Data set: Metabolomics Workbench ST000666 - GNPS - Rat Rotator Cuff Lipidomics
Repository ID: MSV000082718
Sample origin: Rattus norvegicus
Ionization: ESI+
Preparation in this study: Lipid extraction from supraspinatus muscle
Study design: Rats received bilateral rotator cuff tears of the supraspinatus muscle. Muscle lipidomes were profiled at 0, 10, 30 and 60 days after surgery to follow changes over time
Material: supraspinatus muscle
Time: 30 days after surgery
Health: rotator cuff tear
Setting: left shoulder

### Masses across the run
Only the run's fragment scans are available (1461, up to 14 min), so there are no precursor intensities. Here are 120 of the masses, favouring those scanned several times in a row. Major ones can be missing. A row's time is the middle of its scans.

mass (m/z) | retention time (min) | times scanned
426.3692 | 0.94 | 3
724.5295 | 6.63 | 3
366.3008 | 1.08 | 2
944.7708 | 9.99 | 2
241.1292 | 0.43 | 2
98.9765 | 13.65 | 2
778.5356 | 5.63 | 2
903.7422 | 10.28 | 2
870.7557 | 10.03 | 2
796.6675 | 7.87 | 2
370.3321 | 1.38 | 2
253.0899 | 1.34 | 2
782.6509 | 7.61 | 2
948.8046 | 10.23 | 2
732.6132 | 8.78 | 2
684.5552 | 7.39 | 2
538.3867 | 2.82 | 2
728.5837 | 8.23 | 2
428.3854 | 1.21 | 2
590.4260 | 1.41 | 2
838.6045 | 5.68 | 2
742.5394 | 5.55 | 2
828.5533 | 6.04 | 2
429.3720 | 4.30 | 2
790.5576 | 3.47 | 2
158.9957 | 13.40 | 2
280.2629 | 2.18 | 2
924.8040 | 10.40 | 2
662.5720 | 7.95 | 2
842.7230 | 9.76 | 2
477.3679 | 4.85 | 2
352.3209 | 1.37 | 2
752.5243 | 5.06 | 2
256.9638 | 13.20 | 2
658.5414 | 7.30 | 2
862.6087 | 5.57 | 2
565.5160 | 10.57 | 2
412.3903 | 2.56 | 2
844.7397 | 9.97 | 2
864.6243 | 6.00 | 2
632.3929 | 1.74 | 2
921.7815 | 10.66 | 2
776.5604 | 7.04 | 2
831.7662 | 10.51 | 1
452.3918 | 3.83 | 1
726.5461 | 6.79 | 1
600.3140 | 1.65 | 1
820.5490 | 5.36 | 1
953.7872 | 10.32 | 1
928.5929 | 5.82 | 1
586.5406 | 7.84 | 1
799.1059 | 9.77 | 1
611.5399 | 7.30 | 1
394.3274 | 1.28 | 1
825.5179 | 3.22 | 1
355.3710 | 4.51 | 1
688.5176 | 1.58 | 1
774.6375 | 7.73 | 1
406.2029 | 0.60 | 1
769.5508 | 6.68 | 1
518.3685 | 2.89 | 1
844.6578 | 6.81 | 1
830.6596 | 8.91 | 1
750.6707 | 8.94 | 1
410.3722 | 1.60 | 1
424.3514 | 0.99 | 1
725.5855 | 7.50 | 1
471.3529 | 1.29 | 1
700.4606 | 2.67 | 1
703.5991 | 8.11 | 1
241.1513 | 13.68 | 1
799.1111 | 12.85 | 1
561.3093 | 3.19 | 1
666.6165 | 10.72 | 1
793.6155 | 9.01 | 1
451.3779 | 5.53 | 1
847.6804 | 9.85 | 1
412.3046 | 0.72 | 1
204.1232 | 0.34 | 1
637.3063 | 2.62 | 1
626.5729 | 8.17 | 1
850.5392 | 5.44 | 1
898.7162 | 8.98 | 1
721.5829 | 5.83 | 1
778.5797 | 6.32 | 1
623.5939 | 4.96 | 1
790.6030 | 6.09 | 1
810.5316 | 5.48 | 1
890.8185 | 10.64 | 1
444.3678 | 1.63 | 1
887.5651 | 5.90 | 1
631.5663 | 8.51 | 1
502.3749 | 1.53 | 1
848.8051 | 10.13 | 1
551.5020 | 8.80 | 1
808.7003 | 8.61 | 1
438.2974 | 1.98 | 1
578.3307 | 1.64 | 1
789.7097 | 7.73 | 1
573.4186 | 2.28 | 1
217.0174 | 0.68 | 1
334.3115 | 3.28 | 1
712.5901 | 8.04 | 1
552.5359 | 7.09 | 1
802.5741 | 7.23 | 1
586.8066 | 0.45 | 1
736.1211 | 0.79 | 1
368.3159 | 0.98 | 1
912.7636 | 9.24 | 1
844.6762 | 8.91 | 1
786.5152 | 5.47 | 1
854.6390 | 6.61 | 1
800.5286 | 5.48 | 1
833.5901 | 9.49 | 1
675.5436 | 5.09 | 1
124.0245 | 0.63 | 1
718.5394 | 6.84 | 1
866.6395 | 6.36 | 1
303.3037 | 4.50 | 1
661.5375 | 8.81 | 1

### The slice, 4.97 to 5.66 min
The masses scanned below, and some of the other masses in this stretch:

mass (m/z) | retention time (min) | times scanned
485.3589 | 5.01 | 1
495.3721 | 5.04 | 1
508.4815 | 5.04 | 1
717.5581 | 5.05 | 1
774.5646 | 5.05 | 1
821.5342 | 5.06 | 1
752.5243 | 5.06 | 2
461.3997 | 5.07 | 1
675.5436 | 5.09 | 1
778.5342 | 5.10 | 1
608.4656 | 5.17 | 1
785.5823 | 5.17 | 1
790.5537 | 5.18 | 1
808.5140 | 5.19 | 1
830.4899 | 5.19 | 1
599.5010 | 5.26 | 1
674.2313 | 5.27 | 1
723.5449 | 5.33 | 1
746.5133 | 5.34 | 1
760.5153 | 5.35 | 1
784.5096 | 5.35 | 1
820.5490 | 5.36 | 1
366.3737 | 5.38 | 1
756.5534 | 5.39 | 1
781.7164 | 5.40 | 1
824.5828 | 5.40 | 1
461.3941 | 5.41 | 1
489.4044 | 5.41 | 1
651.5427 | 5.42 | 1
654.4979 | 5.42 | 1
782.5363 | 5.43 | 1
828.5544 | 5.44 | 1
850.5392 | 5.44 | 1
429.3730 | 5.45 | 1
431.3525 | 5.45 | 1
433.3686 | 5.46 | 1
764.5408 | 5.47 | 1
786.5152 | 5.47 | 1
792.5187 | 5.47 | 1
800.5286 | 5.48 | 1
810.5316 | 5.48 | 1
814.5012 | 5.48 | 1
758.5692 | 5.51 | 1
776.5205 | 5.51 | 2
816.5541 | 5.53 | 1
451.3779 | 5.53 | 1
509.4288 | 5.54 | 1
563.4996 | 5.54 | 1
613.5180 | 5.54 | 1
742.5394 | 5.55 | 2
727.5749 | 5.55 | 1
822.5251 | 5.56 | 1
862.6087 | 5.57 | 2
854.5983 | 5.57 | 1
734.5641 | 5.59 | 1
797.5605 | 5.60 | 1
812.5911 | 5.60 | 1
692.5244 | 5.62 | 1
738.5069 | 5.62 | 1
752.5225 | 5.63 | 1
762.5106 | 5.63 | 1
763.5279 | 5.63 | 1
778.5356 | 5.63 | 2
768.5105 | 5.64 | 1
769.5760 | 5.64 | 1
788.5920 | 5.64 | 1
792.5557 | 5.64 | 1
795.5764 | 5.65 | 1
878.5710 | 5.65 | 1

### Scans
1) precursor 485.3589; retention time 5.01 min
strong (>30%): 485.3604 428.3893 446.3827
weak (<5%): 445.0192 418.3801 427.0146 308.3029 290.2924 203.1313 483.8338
Best ion formula, uncertain: C29H50NaO4+. This ion alone may not settle the call.

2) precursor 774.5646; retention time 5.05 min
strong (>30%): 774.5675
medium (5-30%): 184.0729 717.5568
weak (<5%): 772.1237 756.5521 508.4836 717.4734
A weak lead: PC 34:2;O, C42H80NO9P, [M+H]+. This scan alone may not settle the call. Estimated probability 0.66.
Peak formulas, by exact mass:
- 184.0729 C5H15NO4P+
- 774.5675 precursor

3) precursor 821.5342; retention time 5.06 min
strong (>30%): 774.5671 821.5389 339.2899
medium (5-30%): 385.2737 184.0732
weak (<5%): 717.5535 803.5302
Best ion formula, uncertain: C46H78O10P+.

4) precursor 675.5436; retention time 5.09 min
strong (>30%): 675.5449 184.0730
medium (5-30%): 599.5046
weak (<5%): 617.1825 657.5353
Fragments are those of a sphingomyelin. Mass fits SM 32:1;O2, C37H75N2O6P, as [M+H]+. Only the total of carbons and double bonds is known.
Peak formulas, by exact mass:
- 184.0730 C5H15NO4P+
- 675.5449 precursor

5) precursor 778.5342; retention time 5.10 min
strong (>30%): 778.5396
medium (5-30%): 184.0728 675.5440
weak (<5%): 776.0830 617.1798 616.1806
Best ion formula, uncertain: C44H77NO8P+. This scan alone may not settle the call. Estimated probability 0.61.
Peak formulas, by exact mass:
- 184.0728 C5H15NO4P+
- 778.5396 precursor

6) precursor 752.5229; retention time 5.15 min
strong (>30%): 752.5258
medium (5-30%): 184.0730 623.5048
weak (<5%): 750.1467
Probably PC 34:5, C42H74NO8P, as [M+H]+. Estimated probability 0.82.
Peak formulas, by exact mass:
- 184.0730 C5H15NO4P+
- 752.5258 precursor

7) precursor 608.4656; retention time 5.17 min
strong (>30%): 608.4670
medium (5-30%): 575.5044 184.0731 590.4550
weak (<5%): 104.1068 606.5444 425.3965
Level 3: LPC 24:0 | C32H66NO7P | [M+H]+. Branching and the place of the chain on the backbone are not determined.
Peak formulas, by exact mass:
- 104.1068 C5H14NO+
- 184.0731 C5H15NO4P+
- 590.4550 C32H65NO6P+ loss of H2O
- 608.4670 precursor

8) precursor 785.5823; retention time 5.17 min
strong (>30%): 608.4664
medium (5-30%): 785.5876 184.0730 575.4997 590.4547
Best ion formula, uncertain: C43H82N2O8P+.
Peak formulas, by exact mass:
- 184.0730 C5H15NO4P+
- 590.4547 C32H65NO6P+
- 608.4664 C32H67NO7P+
- 785.5876 precursor

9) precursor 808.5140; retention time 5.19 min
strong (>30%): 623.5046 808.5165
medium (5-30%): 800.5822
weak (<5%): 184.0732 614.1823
[M+H]+ of PS 38:6, C44H74NO10P (rule-based lipid annotation). Only the total of carbons and double bonds is known.

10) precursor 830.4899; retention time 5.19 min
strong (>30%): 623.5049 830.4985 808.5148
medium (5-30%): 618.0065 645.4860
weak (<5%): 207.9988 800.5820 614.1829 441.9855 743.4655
Probably PS 38:6, C44H74NO10P, as [M+Na]+. This ion alone may not settle the call. Estimated probability 0.88.
Peak formulas, by exact mass:
- 207.9988 C3H8NNaO6P+
- 830.4985 precursor

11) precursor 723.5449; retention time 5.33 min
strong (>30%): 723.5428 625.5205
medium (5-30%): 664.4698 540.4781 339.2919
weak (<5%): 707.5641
Likely formula C39H77N2O6P ([M+Na]+, ion C39H77N2NaO6P+). Estimated probability 0.96. Class: Sphingolipids.
Peak formulas, by exact mass:
- 664.4698 C36H68NNaO6P+ loss of C3H9N
- 723.5428 precursor

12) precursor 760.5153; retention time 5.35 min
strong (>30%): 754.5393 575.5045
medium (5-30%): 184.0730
phosphatidylserine; PS 34:2; C40H74NO10P; [M+H]+. Only the total of carbons and double bonds is known.
Peak formulas, by exact mass:
- 575.5045 C37H67O4+

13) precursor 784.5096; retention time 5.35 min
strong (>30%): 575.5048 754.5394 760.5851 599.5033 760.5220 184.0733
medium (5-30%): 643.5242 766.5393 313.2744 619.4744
phosphatidylserine; PS 36:4; C42H74NO10P; [M+H]+. Only the total of carbons and double bonds is known.
Peak formulas, by exact mass:
- 313.2744 C19H37O3+
- 575.5048 C37H67O4+
- 599.5033 C39H67O4+
- 619.4744 C41H63O4+
- 643.5242 C41H72O3P+

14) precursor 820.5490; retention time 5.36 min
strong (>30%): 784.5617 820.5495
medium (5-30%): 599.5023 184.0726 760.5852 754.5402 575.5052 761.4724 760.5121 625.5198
Best ion formula, uncertain: C46H79NO9P+.

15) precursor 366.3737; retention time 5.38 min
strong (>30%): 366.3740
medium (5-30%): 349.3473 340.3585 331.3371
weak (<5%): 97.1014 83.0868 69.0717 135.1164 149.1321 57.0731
A weak lead: FA 24:1 amide, C24H47NO, [M+H]+. Estimated probability 0.60.
Peak formulas, by exact mass:
- 97.1014 C7H13+
- 135.1164 C10H15+
- 149.1321 C11H17+
- 331.3371 C24H43+ loss of H2O + NH3
- 340.3585 C22H46NO+ loss of C2H2
- 349.3473 C24H45O+ loss of NH3
- 366.3740 precursor

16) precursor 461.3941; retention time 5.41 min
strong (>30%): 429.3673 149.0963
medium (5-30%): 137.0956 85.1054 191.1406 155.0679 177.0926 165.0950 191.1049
Ranked ion formulas (unconfirmed): C25H53N2O5+, score 0.08. Neutral losses: CH4O to 429.3673. Small ions: 149.0963 C10H13O+.

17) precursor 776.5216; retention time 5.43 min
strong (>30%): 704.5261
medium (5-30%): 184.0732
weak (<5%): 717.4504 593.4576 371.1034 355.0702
Best ion formula, uncertain: C44H75NO8P+.

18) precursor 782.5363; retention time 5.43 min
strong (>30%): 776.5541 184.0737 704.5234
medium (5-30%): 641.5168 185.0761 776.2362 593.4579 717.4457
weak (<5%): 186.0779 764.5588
Best ion formula, uncertain: C43H77NO9P+.

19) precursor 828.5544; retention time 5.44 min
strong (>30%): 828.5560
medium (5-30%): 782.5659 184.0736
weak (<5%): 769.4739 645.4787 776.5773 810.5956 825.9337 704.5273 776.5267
phosphatidylcholine; PC 40:9; C48H78NO8P; [M+H]+. Only the total of carbons and double bonds is known.
Peak formulas, by exact mass:
- 184.0736 C5H15NO4P+
- 828.5560 precursor

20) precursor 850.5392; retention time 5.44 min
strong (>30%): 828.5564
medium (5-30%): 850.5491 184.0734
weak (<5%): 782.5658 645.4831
Elutes with scan 19, and together they fit one molecule, C48H78NO8P, as [M+H]+ there and [M+Na]+ here. So this ion is probably C48H78NNaO8P+.

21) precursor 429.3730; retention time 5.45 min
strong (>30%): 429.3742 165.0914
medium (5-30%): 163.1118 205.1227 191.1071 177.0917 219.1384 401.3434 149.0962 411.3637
Ion formula C29H49O2+; adduct and structure open. Estimated probability 0.99. Class: Prenol lipids.
Peak formulas, by exact mass:
- 149.0962 C10H13O+
- 163.1118 C11H15O+
- 165.0914 C10H13O2+
- 177.0917 C11H13O2+
- 191.1071 C12H15O2+
- 205.1227 C13H17O2+
- 219.1384 C14H19O2+
- 401.3434 C27H45O2+ loss of C2H4
- 411.3637 C29H47O+ loss of H2O
- 429.3742 precursor

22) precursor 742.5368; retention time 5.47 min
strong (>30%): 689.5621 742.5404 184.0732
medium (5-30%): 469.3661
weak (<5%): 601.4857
Best ion formula, uncertain: C41H77NO8P+.

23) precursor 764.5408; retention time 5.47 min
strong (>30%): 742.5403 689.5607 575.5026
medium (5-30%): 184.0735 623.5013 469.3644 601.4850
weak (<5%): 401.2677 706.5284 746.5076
Best ion formula, uncertain: C40H79NO10P+. This scan alone may not settle the call.

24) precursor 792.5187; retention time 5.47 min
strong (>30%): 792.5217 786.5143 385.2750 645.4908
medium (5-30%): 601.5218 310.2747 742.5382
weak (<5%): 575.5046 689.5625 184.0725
Best ion formula, uncertain: C44H75NO9P+. Estimated probability 0.87. Class: Glycerophospholipids. This scan alone may not settle the call.
Peak formulas, by exact mass:
- 310.2747 C19H36NO2+
- 385.2750 C25H37O3+
- 575.5046 C37H67O4+
- 601.5218 C39H69O4+
- 792.5217 precursor

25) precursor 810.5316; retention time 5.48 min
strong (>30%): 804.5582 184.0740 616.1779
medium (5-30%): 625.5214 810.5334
Best ion formula, uncertain: C44H77NO10P+. Much of the strong signal is not assigned to this ion.

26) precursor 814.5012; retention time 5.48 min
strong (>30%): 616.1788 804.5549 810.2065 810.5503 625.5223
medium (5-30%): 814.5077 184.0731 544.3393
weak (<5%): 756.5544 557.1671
Best ion formula, uncertain: C44H74NNaO9P+. This ion alone may not settle the call. Much of the strong signal is not assigned to this ion.

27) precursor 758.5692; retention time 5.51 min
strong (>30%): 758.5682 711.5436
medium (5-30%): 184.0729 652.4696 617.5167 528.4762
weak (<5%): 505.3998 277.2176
[M+H]+ of PC 34:2, C42H80NO8P (rule-based lipid annotation).
Peak formulas, by exact mass:
- 184.0729 C5H15NO4P+
- 505.3998 C28H58O5P+
- 528.4762 C35H62NO2+
- 617.5167 C39H69O5+
- 758.5682 precursor

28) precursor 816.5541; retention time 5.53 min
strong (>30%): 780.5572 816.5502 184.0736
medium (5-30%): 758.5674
Best ion formula, uncertain: C47H79NO8P+.

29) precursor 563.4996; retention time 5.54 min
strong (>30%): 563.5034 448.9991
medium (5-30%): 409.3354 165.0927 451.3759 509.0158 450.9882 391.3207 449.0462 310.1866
Unknown.

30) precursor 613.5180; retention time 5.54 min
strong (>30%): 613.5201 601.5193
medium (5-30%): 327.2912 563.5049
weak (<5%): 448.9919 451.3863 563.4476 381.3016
Ranked ion formulas (unconfirmed): C40H69O4+, score 0.49.

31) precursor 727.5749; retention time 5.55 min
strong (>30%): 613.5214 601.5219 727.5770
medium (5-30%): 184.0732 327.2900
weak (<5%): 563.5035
Best ion formula, uncertain: C41H80N2O6P+. Estimated probability 0.71.
Peak formulas, by exact mass:
- 184.0732 C5H15NO4P+
- 327.2900 C20H39O3+
- 727.5770 precursor

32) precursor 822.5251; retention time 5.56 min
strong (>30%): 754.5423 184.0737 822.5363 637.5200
phosphatidylserine; PS 39:6; C45H76NO10P; [M+H]+.

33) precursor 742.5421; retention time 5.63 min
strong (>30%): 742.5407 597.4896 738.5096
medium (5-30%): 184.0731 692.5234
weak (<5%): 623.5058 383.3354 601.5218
Best ion formula, uncertain: C41H77NO8P+. This scan alone may not settle the call. Estimated probability 0.73.
Peak formulas, by exact mass:
- 184.0731 C5H15NO4P+
- 597.4896 C39H65O4+
- 692.5234 C37H75NO8P+ loss of C4H2
- 742.5407 precursor

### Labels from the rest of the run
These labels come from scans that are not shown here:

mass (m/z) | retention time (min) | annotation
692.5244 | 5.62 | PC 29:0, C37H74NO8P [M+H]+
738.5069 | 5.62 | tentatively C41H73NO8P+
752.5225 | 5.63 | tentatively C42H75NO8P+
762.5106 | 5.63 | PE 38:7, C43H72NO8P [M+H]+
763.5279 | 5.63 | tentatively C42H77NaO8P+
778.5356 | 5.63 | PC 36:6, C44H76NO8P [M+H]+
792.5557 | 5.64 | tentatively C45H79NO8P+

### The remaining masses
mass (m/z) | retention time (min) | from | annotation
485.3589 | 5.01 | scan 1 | tentatively C29H50NaO4+
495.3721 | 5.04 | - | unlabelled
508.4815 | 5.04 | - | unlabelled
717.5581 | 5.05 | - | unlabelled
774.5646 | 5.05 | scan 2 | tentatively PC 34:2;O, C42H80NO9P [M+H]+
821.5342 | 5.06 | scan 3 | tentatively C46H78O10P+
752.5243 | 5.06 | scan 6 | likely PC 34:5, C42H74NO8P [M+H]+
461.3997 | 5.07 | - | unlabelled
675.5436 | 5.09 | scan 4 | SM 32:1;O2, C37H75N2O6P [M+H]+
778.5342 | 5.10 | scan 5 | tentatively C44H77NO8P+
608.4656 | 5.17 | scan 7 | LPC 24:0, C32H66NO7P [M+H]+
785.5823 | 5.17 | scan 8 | tentatively C43H82N2O8P+
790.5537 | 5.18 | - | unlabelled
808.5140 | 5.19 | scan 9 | PS 38:6, C44H74NO10P [M+H]+
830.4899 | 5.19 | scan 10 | likely PS 38:6, C44H74NO10P [M+Na]+
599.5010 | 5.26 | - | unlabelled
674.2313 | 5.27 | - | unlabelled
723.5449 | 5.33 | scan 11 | probably C39H77N2O6P [M+Na]+
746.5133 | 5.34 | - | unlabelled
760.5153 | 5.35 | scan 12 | PS 34:2, C40H74NO10P [M+H]+
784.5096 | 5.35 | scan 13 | PS 36:4, C42H74NO10P [M+H]+
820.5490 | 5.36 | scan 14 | tentatively C46H79NO9P+
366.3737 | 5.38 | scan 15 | tentatively FA 24:1 amide, C24H47NO [M+H]+, usually a lab contaminant
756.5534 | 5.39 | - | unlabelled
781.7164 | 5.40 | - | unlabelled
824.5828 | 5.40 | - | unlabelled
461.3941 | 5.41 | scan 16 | unlabelled
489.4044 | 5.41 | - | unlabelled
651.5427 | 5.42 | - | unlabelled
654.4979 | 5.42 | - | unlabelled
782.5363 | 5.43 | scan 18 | tentatively C43H77NO9P+
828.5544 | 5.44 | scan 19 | PC 40:9, C48H78NO8P [M+H]+
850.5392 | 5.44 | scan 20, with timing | probably [M+Na]+ of the molecule that gives 828.5544 (PC 40:9)
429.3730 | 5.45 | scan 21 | C29H49O2+
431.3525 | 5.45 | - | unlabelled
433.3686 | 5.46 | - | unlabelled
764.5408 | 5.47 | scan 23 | tentatively C40H79NO10P+
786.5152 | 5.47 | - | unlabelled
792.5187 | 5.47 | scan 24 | tentatively C44H75NO9P+
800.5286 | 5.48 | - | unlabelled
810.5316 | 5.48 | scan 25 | tentatively C44H77NO10P+ (the spectrum may be mixed)
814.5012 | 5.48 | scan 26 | tentatively C44H74NNaO9P+ (the spectrum may be mixed)
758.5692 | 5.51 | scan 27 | PC 34:2, C42H80NO8P [M+H]+
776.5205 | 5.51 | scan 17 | tentatively C44H75NO8P+
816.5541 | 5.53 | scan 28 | tentatively C47H79NO8P+
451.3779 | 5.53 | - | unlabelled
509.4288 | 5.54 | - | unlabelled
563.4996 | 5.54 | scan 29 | unlabelled
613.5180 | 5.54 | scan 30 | unlabelled
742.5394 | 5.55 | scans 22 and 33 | tentatively C41H77NO8P+
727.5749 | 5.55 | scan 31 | tentatively C41H80N2O6P+
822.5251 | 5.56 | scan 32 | PS 39:6, C45H76NO10P [M+H]+
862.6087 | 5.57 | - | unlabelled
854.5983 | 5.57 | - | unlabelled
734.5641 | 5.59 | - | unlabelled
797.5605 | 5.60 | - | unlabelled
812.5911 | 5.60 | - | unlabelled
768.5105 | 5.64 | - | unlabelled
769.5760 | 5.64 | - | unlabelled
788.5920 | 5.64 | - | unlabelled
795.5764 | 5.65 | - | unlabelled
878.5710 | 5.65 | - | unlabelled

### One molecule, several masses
- At 5.44 min, 2 masses probably come from one molecule, PC 40:9 (C48H78NO8P): 828.5544 [M+H]+ and 850.5392 [M+Na]+.